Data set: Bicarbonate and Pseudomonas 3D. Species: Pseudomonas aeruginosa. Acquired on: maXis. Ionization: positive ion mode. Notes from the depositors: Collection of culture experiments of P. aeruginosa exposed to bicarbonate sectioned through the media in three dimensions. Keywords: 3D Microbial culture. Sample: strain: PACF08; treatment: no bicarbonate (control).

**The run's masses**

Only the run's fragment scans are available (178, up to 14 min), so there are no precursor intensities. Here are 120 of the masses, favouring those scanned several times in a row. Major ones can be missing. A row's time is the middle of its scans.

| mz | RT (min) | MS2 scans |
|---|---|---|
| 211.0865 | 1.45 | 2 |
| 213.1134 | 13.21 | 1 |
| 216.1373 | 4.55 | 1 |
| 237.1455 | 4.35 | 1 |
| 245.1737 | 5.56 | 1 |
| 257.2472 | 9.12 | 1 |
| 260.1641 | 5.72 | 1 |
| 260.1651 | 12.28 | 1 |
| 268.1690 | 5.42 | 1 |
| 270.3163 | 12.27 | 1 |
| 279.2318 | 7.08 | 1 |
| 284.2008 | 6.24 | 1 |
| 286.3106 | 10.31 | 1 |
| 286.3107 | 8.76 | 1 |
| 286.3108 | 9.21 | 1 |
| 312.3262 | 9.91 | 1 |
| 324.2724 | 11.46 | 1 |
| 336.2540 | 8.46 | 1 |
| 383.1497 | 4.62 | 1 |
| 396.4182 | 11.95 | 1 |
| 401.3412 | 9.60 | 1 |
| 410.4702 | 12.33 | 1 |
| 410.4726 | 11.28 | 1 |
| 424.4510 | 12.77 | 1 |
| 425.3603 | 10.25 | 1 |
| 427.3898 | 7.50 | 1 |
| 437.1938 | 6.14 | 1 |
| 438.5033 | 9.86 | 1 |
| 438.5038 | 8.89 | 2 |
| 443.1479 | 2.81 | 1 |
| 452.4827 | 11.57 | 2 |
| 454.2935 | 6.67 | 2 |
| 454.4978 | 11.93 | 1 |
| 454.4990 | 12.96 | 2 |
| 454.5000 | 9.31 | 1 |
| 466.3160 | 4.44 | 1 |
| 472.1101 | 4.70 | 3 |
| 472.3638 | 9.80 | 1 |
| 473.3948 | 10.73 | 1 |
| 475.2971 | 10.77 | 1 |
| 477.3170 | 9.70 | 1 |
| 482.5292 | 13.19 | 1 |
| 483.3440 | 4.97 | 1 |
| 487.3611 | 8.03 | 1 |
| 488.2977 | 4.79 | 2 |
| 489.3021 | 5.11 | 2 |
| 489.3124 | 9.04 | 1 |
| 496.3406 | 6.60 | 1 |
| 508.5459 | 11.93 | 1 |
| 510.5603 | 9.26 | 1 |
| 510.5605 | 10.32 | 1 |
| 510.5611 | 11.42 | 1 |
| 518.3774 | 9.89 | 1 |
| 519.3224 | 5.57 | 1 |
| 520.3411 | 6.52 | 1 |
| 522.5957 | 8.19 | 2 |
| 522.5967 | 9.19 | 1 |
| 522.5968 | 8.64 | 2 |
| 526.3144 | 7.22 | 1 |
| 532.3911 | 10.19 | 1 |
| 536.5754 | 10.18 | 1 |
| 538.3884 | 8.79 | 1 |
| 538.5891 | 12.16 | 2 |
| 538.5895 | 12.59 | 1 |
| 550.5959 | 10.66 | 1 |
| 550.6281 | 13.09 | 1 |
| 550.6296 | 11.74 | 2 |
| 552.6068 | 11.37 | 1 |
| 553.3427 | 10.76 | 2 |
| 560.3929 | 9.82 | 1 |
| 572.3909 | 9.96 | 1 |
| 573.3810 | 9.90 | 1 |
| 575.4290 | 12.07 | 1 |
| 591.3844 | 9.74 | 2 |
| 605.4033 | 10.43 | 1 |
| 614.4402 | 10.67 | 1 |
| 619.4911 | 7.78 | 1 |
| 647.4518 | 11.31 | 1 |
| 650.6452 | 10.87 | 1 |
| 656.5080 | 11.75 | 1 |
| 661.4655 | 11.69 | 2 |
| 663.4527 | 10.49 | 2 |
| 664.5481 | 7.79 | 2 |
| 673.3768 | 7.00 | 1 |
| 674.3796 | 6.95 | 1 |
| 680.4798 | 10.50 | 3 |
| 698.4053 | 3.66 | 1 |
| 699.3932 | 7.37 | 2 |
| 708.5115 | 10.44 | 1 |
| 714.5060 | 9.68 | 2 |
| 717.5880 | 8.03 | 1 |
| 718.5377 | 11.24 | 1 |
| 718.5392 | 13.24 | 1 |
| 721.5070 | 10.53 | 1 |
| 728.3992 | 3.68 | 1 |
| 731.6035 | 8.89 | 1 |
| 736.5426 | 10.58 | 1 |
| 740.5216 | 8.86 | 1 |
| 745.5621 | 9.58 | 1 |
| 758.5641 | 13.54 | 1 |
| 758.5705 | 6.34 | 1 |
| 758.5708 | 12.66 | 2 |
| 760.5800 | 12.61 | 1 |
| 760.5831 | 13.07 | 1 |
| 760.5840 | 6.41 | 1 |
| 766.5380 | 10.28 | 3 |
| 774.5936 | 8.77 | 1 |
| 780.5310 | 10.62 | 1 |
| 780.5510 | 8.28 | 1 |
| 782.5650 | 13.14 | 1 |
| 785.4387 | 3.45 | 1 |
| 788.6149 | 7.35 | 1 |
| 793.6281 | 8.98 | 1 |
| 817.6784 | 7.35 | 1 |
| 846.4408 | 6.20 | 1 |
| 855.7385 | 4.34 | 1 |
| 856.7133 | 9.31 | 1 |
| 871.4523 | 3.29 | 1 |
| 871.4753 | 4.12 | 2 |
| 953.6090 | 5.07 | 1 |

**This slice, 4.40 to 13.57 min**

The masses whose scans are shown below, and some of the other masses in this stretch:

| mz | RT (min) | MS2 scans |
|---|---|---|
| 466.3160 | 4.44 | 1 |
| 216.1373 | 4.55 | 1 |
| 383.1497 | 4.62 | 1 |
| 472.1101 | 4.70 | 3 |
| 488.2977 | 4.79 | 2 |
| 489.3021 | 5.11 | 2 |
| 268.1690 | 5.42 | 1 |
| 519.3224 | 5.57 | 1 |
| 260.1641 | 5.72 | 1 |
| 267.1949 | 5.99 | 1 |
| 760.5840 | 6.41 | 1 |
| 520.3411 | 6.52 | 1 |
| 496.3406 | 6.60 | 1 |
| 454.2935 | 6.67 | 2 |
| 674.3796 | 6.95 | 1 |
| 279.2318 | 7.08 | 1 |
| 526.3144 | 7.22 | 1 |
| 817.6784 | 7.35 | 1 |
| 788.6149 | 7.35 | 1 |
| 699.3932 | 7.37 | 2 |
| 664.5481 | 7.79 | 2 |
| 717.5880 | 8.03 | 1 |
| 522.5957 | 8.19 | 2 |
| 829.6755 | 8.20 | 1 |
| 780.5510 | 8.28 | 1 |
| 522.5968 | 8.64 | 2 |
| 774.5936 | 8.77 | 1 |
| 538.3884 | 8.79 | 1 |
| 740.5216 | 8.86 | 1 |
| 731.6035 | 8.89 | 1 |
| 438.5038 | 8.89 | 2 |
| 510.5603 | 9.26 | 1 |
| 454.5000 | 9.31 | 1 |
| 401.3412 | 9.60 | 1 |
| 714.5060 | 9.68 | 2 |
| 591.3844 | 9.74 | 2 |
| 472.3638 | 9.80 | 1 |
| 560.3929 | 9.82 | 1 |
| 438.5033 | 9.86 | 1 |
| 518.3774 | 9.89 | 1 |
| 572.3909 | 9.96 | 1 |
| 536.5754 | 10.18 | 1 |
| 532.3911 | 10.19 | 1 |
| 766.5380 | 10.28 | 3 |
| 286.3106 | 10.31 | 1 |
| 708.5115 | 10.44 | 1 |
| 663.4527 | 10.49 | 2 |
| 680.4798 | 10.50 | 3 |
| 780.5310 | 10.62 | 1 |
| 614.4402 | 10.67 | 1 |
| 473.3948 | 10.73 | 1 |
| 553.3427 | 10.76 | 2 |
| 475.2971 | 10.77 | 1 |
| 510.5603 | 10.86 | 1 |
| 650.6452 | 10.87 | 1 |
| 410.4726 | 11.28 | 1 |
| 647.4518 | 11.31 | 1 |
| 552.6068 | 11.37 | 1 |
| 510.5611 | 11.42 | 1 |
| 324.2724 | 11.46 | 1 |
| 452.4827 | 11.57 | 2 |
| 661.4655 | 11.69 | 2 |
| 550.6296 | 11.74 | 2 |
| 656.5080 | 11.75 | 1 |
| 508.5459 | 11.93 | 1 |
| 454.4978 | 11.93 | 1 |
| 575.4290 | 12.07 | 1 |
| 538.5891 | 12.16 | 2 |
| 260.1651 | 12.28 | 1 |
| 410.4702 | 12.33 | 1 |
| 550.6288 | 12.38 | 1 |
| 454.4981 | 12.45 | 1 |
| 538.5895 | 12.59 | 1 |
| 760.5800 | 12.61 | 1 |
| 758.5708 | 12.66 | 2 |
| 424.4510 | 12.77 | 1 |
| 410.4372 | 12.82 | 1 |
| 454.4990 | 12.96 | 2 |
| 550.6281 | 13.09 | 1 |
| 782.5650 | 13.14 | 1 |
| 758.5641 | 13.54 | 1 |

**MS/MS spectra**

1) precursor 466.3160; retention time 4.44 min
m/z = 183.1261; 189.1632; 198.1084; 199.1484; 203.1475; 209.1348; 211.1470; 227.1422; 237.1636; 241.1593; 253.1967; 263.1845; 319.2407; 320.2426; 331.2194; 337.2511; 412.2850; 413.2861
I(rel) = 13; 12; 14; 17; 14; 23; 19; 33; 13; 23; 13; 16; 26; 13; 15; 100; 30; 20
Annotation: Tentatively glycocholic acid, CC(CCC(=O)NCC(=O)O)C1CCC2C3C(O)CC4CC(O)CCC4(C)C3CC(O)C12C (C26H43NO6, [M+H]+).
Fragment ions:
189.1632: C14H21+
199.1484: C15H19+
211.1470: C16H19+
227.1422: C16H19O+
237.1636: C18H21+
241.1593: C17H21O+
253.1967: C19H25+
263.1845: C13H27O5+
319.2407: C24H31+
320.2426: C16H34NO5+
337.2511: C24H33O+
412.2850: C26H38NO3+ (loss of 3 H2O)
413.2861: C23H41O6+ (loss of C3H3N)
Possible structures for C26H43NO6 [M+H]+ (probability):
glycocholic acid, CC(CCC(=O)NCC(=O)O)C1CCC2C3C(O)CC4CC(O)CCC4(C)C3CC(O)C12C: 0.61
CC(CCC(=O)NCC(=O)O)C1CCC2C3(O)CCC4CC(O)CCC4(C)C3CC(O)C12C: 0.16
CC(CCC(=O)O)C1CCC2C3C(O)CC4CC(O)CC(C(=O)CN)C4(C)C3CC(O)C12C: 0.03
none of these: 0.20

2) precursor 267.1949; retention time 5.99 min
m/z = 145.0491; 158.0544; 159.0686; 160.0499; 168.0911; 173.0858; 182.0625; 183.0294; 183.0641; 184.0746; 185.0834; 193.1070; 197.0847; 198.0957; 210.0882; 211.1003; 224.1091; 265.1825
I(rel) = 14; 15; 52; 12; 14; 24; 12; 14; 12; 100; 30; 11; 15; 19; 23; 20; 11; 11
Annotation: Unassigned.

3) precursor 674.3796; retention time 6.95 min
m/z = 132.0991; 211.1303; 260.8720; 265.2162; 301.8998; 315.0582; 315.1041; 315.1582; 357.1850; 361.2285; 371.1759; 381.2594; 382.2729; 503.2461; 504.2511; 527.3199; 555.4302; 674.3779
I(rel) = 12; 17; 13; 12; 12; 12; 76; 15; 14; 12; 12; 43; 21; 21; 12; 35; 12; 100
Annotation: [M+Na]+ of C32H58O13; a weak lead is Rha-Rha-C10-C10, CCCCCCCC(CC(=O)O)OC(=O)CC(CCCCCCC)OC1OC(C)C(O)C(O)C1OC1OC(C)C(O)C(O)C1O or something close to it. The selected precursor is its M+1 isotope peak.

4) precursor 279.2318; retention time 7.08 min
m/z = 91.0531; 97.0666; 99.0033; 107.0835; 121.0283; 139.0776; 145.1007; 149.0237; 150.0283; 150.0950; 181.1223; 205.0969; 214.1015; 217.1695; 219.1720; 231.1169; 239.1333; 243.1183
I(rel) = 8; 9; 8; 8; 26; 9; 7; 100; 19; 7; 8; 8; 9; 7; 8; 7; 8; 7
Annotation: Ion formula probably C18H31O2+. Some main peaks are unassigned, so the spectrum may be mixed.

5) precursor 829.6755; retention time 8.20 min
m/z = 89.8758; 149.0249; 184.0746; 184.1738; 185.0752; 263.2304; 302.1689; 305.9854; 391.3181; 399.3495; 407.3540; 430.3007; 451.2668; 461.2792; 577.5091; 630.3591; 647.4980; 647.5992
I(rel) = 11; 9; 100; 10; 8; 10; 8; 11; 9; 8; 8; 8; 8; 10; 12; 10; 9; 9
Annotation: Ion formula probably C47H94N2O7P+. A better scan would help confirm this.
Fragment ions:
184.0746: C12H10NO+
263.2304: C13H31N2O3+
461.2792: C22H42N2O6P+
647.4980: C36H72O7P+

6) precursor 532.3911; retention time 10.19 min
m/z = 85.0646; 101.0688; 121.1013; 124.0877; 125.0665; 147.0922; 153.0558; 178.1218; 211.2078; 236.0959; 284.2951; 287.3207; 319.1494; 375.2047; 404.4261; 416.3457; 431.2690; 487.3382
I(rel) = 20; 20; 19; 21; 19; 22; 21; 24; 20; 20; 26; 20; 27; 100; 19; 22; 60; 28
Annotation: By mass alone: 121.1013 C9H13+.

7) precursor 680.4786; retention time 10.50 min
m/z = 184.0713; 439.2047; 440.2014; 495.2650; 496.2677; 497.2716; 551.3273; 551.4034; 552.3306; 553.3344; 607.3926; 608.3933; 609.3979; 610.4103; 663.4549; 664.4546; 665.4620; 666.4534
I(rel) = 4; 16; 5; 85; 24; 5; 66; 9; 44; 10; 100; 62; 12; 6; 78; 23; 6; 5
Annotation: [M+NH4]+ of C42H63O4P; probably Tris(2,4-di-tert-butylphenyl)phosphate, CC(C)(C)c1ccc(OP(=O)(Oc2ccc(C(C)(C)C)cc2C(C)(C)C)Oc2ccc(C(C)(C)C)cc2C(C)(C)C)c(C(C)(C)C)c1 or a near isomer.
Fragment ions:
439.2047: C26H32O4P+
495.2650: C30H40O4P+
551.3273: C34H48O4P+
607.3926: C38H56O4P+ (loss of C4H11N)
608.3933: C38H57O4P+•
663.4549: C42H64O4P+ (loss of NH3)
Possible structures for C42H63O4P [M+NH4]+ (probability):
Tris(2,4-di-tert-butylphenyl)phosphate, CC(C)(C)c1ccc(OP(=O)(Oc2ccc(C(C)(C)C)cc2C(C)(C)C)Oc2ccc(C(C)(C)C)cc2C(C)(C)C)c(C(C)(C)C)c1: 0.49
none of these: 0.51

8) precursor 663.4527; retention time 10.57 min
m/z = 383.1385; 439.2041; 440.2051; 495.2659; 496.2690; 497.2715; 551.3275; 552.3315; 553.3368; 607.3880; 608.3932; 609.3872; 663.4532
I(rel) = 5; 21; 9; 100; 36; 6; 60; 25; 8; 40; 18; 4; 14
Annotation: Comes out with scan 7, and together they fit one molecule, C42H63O4P, as [M+NH4]+ there and [M+H]+ here. Putatively Tris(2,4-di-tert-butylphenyl)phosphate (C42H63O4P, [M+H]+): CC(C)(C)c1ccc(OP(=O)(Oc2ccc(C(C)(C)C)cc2C(C)(C)C)Oc2ccc(C(C)(C)C)cc2C(C)(C)C)c(C(C)(C)C)c1.
Fragment ions:
383.1385: C22H24O4P+
439.2041: C26H32O4P+
495.2659: C30H40O4P+
551.3275: C34H48O4P+
607.3880: C38H56O4P+ (loss of C4H8)
663.4532: C42H64O4P+ precursor

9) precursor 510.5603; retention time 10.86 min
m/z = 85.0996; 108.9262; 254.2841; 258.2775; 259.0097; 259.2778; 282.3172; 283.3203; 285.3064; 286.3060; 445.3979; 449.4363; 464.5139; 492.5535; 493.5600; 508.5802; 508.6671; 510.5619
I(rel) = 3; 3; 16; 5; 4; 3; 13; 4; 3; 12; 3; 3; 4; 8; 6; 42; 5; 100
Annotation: Ion formula probably C34H72NO+.

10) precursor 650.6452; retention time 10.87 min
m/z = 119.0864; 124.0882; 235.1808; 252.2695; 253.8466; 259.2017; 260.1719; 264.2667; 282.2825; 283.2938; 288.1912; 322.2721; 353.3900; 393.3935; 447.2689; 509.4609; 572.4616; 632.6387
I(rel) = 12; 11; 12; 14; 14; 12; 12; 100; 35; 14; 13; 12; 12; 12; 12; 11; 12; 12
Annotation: Likely formula C42H83NO3 ([M+H]+, ion C42H84NO3+). Some main peaks are unassigned, so the spectrum may be mixed.

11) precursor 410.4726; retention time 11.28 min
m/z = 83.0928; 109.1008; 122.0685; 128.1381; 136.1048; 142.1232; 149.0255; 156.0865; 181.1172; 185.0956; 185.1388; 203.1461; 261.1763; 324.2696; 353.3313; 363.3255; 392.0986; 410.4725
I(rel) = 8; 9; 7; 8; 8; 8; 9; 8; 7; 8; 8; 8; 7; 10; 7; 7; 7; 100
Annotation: Ion formula probably C28H60N+.

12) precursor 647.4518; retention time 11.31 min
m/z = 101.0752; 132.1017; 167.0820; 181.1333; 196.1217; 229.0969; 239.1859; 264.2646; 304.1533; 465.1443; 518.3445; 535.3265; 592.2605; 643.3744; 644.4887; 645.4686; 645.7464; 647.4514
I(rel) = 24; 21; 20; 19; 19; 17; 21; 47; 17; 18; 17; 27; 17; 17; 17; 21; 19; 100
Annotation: Ion formula probably C36H64NaO8+. This ion alone may not settle the call. Some main peaks are unassigned, so the spectrum may be mixed.

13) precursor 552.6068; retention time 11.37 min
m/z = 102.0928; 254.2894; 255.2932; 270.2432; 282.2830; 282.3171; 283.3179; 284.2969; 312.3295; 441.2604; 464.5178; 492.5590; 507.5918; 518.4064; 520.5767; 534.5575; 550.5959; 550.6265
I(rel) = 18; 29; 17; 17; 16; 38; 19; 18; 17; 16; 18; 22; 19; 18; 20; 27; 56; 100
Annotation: Ion formula probably C37H78NO+. Some main peaks are unassigned, so the spectrum may be mixed.

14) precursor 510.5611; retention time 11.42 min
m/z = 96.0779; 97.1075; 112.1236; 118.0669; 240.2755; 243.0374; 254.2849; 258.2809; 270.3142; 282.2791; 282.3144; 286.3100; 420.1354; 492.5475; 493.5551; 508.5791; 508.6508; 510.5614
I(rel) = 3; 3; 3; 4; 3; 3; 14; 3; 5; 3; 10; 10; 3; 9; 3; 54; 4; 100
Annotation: Ion formula probably C34H72NO+.

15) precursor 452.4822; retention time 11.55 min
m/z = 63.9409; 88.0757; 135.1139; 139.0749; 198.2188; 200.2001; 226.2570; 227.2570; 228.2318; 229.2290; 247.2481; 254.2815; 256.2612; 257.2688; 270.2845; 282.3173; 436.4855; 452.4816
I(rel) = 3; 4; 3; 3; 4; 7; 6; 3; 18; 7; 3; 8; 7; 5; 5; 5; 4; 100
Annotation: Ion formula probably C30H62NO+.

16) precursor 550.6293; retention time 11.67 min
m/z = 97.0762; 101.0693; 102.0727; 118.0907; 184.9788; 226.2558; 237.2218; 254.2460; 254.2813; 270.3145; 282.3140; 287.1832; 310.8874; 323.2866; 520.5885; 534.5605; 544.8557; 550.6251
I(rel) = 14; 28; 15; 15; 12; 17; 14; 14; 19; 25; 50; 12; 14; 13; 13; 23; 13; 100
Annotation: Ion formula probably C38H80N+. Some main peaks are unassigned, so the spectrum may be mixed.

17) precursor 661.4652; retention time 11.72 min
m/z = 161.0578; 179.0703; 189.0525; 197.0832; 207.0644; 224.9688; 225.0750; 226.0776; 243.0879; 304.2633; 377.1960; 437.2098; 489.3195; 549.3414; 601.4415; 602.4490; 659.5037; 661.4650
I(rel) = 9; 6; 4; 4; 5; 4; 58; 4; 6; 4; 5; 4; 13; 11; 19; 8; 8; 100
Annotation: Likely formula C37H66O8 ([M+Na]+, ion C37H66NaO8+). This ion alone may not settle the call.
Fragment ions:
161.0578: C8H10NaO2+
179.0703: C10H11O3+
189.0525: C9H10NaO3+
207.0644: C11H11O4+
225.0750: C11H13O5+
489.3195: C27H46NaO6+
549.3414: C29H50NaO8+
601.4415: C35H62NaO6+ (loss of C2H4O2)
661.4650: C37H66NaO8+ precursor

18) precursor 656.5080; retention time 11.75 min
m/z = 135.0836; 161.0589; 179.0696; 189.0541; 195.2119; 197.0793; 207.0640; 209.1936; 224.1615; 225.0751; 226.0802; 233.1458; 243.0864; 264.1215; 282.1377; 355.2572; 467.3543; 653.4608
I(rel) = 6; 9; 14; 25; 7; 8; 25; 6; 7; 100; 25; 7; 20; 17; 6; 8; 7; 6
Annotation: Appears at about the same time as scan 17, and the two masses fit one molecule, C37H66O8, as [M+Na]+ there and [M+NH4]+ here. The ion is then C37H70NO8+.
Fragment ions:
161.0589: C10H9O2+
179.0696: C10H11O3+
189.0541: C11H9O3+
195.2119: C14H27+
197.0793: C10H13O4+
207.0640: C11H11O4+
225.0751: C11H13O5+
243.0864: C11H15O6+
264.1215: C14H18NO4+
467.3543: C24H51O8+

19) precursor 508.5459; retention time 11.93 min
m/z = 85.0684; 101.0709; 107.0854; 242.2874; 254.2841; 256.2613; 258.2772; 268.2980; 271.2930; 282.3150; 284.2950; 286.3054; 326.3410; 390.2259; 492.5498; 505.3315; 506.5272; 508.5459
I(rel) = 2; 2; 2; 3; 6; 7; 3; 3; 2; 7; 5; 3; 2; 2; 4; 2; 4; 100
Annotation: Ion formula probably C34H70NO+.

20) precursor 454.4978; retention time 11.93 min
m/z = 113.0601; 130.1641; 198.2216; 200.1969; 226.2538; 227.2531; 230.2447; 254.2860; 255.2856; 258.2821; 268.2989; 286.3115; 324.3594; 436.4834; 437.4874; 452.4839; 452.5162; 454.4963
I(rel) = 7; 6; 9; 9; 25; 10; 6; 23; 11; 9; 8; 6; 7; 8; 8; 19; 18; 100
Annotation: Ion formula probably C30H64NO+.

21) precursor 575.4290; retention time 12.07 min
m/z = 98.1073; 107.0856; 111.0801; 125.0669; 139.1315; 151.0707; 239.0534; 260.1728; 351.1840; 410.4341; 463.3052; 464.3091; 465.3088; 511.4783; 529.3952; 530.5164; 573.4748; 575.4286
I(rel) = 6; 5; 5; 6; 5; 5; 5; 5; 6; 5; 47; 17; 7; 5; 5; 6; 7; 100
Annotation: Ion formula probably C33H60NaO6+.

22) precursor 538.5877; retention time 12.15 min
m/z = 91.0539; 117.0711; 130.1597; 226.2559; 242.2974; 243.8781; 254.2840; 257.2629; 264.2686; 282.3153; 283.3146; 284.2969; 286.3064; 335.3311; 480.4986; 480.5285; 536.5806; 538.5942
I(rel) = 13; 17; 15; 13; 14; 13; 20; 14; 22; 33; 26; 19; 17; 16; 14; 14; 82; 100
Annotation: Ion formula probably C36H76NO+. A better scan would help confirm this.

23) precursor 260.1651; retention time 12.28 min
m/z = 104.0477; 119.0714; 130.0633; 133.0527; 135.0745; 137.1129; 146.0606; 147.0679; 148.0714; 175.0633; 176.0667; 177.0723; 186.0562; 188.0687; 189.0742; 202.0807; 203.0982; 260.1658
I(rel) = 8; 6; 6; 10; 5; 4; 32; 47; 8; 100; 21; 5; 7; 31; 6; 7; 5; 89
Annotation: Likely formula C16H21NO2 ([M+H]+, ion C16H22NO2+). A better scan would help confirm this.
Fragment ions:
133.0527: C8H7NO+•
146.0606: C9H8NO+
147.0679: C9H9NO+•
175.0633: C10H9NO2+•
260.1658: C16H22NO2+ precursor
Possible structures for C16H21NO2 [M+H]+ (probability):
2-heptyl-3-hydroxy-4(1H)-Quinolone, CCCCCCCc1nc2ccccc2c(O)c1O: 0.14
none of these: 0.86

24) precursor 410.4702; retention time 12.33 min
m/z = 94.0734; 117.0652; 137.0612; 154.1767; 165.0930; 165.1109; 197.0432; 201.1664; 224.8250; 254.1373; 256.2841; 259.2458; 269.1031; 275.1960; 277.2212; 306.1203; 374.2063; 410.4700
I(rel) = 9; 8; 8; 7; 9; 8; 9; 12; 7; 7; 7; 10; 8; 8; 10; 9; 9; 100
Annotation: Ion formula probably C28H60N+. A better scan would help confirm this.

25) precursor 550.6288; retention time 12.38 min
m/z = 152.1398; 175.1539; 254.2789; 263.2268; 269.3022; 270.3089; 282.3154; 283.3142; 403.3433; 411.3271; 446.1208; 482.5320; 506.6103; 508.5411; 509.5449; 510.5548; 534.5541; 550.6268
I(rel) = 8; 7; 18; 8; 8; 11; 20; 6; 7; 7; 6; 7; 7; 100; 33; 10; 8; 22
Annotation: Ion formula probably C38H80N+. Some main peaks are unassigned, so the spectrum may be mixed.

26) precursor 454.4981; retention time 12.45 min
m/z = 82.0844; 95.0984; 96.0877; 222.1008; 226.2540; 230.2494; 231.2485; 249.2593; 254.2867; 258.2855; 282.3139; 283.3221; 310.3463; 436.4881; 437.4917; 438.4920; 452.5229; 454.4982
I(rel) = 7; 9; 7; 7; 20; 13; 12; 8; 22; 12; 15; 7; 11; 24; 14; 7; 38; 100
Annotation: Ion formula probably C30H64NO+.

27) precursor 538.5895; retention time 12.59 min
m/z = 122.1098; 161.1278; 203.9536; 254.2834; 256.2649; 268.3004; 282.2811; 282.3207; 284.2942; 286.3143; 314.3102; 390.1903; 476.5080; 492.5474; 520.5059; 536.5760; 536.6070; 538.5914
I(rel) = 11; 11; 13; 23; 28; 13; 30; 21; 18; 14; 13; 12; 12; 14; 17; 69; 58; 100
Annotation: Ion formula probably C36H76NO+. A better scan would help confirm this.

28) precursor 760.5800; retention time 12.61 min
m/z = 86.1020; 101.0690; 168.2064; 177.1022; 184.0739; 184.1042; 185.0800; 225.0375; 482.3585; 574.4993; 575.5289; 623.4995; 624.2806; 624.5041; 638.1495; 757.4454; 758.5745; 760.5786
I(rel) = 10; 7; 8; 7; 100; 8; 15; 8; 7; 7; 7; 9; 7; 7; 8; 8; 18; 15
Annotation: Ion formula probably C42H83NO8P+.
Fragment ions:
184.0739: C5H15NO4P+
482.3585: C24H53NO6P+

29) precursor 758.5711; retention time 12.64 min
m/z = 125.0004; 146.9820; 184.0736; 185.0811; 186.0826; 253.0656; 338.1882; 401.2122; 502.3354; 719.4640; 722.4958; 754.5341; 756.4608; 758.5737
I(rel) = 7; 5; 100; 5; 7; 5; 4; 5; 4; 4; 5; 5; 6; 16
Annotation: Probably PC 34:2, C42H80NO8P, as [M+H]+.
Fragment ions:
125.0004: C2H6O4P+
184.0736: C5H15NO4P+
185.0811: C9H13O4+
758.5737: C42H81NO8P+ precursor

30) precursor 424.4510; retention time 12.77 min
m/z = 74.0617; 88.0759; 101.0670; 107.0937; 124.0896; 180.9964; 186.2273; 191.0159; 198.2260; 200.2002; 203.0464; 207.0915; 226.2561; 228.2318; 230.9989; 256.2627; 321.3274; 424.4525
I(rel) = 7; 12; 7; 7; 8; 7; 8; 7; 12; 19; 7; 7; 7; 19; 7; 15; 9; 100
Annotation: Ion formula probably C28H58NO+.

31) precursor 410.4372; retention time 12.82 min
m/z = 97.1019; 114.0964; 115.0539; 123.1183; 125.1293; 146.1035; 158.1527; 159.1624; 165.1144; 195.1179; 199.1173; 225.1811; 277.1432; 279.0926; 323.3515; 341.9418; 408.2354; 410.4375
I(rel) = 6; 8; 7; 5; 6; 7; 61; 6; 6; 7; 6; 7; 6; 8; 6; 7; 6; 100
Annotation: Ion formula probably C27H56NO+. A better scan would help confirm this.
Fragment ions:
97.1019: C7H13+
158.1527: C9H20NO+
410.4375: C27H56NO+ precursor

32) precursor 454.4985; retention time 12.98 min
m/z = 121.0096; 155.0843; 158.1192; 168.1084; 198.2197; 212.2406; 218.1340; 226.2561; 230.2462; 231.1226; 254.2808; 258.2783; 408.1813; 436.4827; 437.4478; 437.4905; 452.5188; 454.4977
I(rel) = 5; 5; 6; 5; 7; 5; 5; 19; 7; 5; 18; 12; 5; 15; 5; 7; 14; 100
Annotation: Ion formula probably C30H64NO+.

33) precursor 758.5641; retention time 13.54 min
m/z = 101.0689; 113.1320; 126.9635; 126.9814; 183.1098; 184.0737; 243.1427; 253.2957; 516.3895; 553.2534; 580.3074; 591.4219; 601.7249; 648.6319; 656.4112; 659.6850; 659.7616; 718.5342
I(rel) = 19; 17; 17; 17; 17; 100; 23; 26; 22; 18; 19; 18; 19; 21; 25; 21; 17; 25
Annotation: Ion formula probably C42H81NO8P+. A better scan would help confirm this. Some main peaks are unassigned, so the spectrum may be mixed.

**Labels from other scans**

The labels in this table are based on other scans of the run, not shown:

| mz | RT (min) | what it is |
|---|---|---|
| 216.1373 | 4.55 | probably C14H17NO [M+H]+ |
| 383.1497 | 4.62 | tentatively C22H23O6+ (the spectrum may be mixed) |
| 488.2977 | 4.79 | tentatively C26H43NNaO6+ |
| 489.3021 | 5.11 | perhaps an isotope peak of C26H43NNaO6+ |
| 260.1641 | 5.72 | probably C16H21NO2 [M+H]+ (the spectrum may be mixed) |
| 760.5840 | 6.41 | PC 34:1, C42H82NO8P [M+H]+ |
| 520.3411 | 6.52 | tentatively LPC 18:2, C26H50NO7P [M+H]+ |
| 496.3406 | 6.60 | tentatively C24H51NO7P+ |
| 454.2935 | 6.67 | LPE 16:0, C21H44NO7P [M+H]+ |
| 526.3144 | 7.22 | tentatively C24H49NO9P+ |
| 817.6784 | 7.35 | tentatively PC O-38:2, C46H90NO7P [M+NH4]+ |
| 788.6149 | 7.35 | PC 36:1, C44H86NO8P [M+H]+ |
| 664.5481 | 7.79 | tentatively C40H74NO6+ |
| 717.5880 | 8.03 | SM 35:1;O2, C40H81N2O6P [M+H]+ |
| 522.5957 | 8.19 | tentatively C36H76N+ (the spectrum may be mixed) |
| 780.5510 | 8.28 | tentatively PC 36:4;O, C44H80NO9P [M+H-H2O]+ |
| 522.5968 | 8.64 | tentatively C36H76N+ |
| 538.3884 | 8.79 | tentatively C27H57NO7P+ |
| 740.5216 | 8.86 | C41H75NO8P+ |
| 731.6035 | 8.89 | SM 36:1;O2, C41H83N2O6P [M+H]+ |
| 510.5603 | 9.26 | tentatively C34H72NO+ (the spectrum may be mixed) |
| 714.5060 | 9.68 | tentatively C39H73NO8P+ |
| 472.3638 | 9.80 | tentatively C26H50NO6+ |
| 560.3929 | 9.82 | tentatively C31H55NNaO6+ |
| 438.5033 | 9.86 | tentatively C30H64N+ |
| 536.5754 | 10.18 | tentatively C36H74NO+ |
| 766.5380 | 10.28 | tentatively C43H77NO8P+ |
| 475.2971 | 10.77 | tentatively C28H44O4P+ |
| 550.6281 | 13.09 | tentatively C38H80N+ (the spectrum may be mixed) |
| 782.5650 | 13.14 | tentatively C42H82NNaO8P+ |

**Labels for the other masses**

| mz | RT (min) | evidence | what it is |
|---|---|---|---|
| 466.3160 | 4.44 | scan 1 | tentatively glycocholic acid, C26H43NO6 [M+H]+ |
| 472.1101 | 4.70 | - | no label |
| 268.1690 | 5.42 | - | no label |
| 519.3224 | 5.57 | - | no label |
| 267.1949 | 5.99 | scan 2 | no label |
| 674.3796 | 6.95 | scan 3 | perhaps an isotope peak of C32H58NaO13+ |
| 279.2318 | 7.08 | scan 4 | tentatively C18H31O2+ (the spectrum may be mixed) |
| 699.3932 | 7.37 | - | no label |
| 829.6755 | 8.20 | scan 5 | tentatively C47H94N2O7P+ |
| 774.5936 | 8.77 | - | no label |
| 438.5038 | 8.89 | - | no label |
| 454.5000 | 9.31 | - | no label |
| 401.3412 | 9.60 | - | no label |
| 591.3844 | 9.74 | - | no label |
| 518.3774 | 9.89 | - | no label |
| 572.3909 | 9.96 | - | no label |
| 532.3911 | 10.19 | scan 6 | no label |
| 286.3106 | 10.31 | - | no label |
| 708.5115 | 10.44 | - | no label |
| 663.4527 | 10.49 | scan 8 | putatively Tris(2,4-di-tert-butylphenyl)phosphate, C42H63O4P [M+H]+, usually a lab contaminant |
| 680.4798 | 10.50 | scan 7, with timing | probably [M+NH4]+ of the molecule that gives 663.4527 (putatively Tris(2,4-di-tert-butylphenyl)phosphate), usually a lab contaminant |
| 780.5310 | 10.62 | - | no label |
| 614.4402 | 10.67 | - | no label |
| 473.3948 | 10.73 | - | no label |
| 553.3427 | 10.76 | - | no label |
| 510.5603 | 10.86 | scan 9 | tentatively C34H72NO+ |
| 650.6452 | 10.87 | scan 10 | probably C42H83NO3 [M+H]+ (the spectrum may be mixed) |
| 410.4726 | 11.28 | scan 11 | tentatively C28H60N+ |
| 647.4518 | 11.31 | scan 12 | tentatively C36H64NaO8+ (the spectrum may be mixed) |
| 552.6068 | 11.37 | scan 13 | tentatively C37H78NO+ (the spectrum may be mixed) |
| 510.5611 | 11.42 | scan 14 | tentatively C34H72NO+ |
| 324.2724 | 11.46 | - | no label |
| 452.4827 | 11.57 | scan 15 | tentatively C30H62NO+ |
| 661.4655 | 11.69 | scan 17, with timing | probably [M+Na]+ of the molecule that gives 656.5080 (C37H66O8) |
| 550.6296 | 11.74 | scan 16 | tentatively C38H80N+ (the spectrum may be mixed) |
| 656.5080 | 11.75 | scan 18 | probably C37H66O8 [M+NH4]+ |
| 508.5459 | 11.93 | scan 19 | tentatively C34H70NO+ |
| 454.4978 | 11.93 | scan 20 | tentatively C30H64NO+ |
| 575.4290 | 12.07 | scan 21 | tentatively C33H60NaO6+ |
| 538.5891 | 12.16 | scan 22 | tentatively C36H76NO+ |
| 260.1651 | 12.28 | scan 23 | probably C16H21NO2 [M+H]+ |
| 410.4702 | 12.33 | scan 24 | tentatively C28H60N+ |
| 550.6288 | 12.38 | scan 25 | tentatively C38H80N+ (the spectrum may be mixed) |
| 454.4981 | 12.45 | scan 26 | tentatively C30H64NO+ |
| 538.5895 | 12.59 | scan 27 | tentatively C36H76NO+ |
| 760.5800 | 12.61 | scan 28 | tentatively C42H83NO8P+ |
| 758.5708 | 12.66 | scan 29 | likely PC 34:2, C42H80NO8P [M+H]+ |
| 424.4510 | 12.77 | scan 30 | tentatively C28H58NO+ |
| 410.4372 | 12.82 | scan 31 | tentatively C27H56NO+ |
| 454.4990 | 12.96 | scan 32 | tentatively C30H64NO+ |
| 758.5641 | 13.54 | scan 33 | tentatively C42H81NO8P+ (the spectrum may be mixed) |

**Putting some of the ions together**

- At 10.49 min, 2 masses probably come from one molecule, putatively Tris(2,4-di-tert-butylphenyl)phosphate (C42H63O4P), usually a lab contaminant: 663.4527 [M+H]+ and 680.4798 [M+NH4]+.
- At 11.75 min, 2 masses probably come from one molecule, C37H66O8: 656.5080 [M+NH4]+ and 661.4655 [M+Na]+.